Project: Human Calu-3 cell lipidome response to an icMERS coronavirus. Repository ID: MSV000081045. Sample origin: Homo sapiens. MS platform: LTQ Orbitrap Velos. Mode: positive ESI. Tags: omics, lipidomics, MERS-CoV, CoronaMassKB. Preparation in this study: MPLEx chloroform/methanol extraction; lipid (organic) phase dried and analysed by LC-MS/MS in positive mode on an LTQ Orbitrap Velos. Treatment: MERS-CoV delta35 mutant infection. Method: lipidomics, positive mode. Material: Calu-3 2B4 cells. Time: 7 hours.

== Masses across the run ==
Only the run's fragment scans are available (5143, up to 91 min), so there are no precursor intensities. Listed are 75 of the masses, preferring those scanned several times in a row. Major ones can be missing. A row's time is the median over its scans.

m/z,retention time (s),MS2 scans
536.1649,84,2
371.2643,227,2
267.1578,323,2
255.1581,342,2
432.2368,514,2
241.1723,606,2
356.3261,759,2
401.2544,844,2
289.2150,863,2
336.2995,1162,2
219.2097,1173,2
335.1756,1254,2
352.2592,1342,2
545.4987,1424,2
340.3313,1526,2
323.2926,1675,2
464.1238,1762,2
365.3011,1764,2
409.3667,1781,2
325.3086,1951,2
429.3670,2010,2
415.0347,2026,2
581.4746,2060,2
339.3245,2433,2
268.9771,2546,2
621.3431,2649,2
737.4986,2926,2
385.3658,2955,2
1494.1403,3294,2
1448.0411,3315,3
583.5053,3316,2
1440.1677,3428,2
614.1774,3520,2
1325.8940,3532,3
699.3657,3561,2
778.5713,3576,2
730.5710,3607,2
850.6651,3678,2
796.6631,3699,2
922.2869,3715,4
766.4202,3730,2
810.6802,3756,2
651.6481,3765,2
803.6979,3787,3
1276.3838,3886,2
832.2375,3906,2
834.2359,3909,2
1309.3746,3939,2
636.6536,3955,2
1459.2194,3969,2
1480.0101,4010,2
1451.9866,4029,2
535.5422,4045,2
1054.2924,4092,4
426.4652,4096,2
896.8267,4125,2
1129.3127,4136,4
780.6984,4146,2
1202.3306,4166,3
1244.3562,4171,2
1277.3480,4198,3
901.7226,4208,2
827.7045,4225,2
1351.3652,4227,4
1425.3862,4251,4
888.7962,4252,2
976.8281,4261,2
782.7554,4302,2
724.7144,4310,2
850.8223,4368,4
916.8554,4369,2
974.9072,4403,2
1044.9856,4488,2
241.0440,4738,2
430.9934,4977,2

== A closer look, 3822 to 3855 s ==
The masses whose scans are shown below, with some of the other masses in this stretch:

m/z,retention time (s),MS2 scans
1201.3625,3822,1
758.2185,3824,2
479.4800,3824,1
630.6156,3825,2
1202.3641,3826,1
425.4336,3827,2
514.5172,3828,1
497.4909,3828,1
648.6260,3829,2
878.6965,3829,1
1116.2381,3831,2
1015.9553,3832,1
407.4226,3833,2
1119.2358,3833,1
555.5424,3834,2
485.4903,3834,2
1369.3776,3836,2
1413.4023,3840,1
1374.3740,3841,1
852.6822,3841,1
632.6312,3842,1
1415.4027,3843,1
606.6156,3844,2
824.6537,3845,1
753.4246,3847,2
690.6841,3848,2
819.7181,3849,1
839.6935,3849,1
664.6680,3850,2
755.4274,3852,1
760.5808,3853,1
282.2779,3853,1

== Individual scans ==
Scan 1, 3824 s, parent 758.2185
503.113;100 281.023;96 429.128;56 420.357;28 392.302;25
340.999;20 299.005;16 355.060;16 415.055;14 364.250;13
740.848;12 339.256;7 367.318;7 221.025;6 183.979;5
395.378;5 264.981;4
Likely siloxane background ion. This scan alone may not settle the call.

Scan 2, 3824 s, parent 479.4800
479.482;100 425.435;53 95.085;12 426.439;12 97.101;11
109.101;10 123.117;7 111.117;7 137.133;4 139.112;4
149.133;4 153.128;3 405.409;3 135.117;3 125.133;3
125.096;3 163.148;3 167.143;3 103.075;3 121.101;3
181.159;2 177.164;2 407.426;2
Best ion formula, uncertain: C32H63O2+.

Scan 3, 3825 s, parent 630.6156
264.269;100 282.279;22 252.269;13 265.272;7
Composition C42H80NO2+; not identified further. Class: Sphingolipids.

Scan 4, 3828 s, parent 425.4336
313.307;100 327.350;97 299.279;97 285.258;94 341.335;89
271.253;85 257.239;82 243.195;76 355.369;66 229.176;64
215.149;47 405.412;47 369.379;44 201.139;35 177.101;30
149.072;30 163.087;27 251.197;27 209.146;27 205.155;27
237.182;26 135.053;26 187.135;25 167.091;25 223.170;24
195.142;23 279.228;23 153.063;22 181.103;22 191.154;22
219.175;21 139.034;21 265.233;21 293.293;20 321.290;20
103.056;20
Best ion formula, uncertain: C28H57O2+. Much of the strong signal is not assigned to this ion.

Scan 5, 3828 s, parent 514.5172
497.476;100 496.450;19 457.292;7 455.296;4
Best ion formula, uncertain: C32H68NO3+. This scan alone may not settle the call.

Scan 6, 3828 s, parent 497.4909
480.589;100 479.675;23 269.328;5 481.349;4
Best ion formula, uncertain: C32H65O3+. This scan alone may not settle the call.

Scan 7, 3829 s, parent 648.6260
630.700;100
Composition C42H82NO3+; not identified further. This scan alone may not settle the call. Much of the strong signal is not assigned to this ion.

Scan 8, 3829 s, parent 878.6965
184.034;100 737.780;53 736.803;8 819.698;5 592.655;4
Best ion formula, uncertain: C52H97NO7P+. This ion alone may not settle the call. Much of the strong signal is not assigned to this ion.

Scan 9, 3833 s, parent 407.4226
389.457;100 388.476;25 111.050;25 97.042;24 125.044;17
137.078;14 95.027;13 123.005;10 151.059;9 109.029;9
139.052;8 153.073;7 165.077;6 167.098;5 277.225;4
Composition C28H55O+; not identified further. This scan alone may not settle the call. Much of the strong signal is not assigned to this ion.

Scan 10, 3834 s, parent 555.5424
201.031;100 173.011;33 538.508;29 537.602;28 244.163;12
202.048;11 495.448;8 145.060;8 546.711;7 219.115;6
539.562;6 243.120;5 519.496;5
Best ion formula, uncertain: C34H71N2O3+. This scan alone may not settle the call.

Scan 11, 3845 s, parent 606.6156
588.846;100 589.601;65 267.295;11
Best ion formula, uncertain: C40H80NO2+. Much of the strong signal is not assigned to this ion.

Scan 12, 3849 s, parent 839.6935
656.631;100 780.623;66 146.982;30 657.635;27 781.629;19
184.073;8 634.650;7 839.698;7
Neutral losses: C3H9N to 780.623. Ion C47H97N2NaO6P+, likely [M+Na]+ of C47H97N2O6P; structure open. Class: Sphingolipids.

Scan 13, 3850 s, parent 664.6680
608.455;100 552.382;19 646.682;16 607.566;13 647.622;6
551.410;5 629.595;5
Likely inorganic or metal-containing ion. This scan alone may not settle the call.

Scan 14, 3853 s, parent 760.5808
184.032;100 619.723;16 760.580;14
Best ion formula, uncertain: C42H83NO8P+. This scan alone may not settle the call.

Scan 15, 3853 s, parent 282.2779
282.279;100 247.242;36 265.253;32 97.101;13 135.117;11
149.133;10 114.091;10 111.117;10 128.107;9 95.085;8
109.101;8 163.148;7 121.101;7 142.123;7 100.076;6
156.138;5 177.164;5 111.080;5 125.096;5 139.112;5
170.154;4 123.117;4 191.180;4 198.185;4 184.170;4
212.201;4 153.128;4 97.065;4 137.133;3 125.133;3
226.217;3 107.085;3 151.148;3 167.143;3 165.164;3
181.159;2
Neutral losses: NH3 to 265.253, H2O + NH3 to 247.242. Tentatively the lipid FA 18:1 amide (C18H35NO, [M+H]+).

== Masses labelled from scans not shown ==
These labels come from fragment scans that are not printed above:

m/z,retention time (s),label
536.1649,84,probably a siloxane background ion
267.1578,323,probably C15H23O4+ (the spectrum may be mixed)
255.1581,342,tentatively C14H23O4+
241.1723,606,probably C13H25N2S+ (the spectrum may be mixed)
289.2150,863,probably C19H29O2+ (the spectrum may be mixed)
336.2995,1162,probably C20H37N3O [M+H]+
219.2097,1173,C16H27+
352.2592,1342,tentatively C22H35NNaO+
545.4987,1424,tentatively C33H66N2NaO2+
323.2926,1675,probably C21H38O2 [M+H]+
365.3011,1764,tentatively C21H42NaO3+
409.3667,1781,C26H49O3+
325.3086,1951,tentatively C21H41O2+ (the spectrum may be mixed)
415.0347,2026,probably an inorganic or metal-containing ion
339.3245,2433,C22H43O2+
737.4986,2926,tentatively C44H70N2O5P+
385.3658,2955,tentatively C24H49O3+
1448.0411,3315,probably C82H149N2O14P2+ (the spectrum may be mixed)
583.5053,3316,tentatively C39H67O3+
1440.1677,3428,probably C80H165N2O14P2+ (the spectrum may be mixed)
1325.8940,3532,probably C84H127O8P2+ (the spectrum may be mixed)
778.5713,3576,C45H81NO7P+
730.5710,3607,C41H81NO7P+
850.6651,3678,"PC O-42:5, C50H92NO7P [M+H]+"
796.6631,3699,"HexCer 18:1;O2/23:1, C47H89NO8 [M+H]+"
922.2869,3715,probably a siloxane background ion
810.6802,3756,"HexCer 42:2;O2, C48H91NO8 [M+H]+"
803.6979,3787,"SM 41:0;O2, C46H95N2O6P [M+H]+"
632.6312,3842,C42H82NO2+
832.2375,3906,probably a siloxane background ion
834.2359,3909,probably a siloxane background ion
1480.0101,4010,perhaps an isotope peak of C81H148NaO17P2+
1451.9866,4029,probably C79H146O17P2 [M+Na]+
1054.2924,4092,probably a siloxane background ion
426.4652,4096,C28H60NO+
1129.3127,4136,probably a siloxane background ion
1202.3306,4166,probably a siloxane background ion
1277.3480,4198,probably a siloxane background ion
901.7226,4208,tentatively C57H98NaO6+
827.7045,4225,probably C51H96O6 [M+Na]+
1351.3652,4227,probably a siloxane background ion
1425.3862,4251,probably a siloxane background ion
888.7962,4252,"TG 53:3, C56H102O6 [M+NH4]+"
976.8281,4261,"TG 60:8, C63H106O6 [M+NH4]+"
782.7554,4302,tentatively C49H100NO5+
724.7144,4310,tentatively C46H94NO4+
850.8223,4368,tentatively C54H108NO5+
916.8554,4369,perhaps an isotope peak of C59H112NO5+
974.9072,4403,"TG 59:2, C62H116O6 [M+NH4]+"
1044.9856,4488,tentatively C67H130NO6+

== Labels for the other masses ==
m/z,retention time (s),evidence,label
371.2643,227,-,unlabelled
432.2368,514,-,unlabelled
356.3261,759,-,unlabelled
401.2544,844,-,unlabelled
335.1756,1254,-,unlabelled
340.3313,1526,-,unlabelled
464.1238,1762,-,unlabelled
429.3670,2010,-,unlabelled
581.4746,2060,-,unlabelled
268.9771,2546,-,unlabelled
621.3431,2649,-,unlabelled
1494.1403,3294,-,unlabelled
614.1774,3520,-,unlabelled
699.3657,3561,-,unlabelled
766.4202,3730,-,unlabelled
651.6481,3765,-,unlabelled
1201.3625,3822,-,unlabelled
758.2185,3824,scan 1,probably a siloxane background ion
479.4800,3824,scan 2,tentatively C32H63O2+
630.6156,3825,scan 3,C42H80NO2+
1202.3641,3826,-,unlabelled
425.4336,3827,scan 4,tentatively C28H57O2+ (the spectrum may be mixed)
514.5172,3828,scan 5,tentatively C32H68NO3+
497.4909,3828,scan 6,tentatively C32H65O3+
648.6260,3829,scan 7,probably C42H82NO3+ (the spectrum may be mixed)
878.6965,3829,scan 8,tentatively C52H97NO7P+ (the spectrum may be mixed)
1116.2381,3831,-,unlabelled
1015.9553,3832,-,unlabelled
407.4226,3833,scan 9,probably C28H55O+ (the spectrum may be mixed)
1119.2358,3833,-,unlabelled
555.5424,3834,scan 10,tentatively C34H71N2O3+
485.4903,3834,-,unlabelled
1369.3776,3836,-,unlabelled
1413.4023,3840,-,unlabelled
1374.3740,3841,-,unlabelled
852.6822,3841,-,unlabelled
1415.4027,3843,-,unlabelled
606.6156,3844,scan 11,tentatively C40H80NO2+ (the spectrum may be mixed)
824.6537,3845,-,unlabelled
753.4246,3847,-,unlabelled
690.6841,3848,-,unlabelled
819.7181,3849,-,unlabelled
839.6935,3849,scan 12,probably C47H97N2O6P [M+Na]+
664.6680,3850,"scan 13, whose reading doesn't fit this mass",unlabelled
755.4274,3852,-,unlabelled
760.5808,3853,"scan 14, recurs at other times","tentatively C42H83NO8P+ (perhaps background, or a peak's tail)"
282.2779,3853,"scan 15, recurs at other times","tentatively FA 18:1 amide, C18H35NO [M+H]+, usually a lab contaminant (perhaps background, or a peak's tail)"
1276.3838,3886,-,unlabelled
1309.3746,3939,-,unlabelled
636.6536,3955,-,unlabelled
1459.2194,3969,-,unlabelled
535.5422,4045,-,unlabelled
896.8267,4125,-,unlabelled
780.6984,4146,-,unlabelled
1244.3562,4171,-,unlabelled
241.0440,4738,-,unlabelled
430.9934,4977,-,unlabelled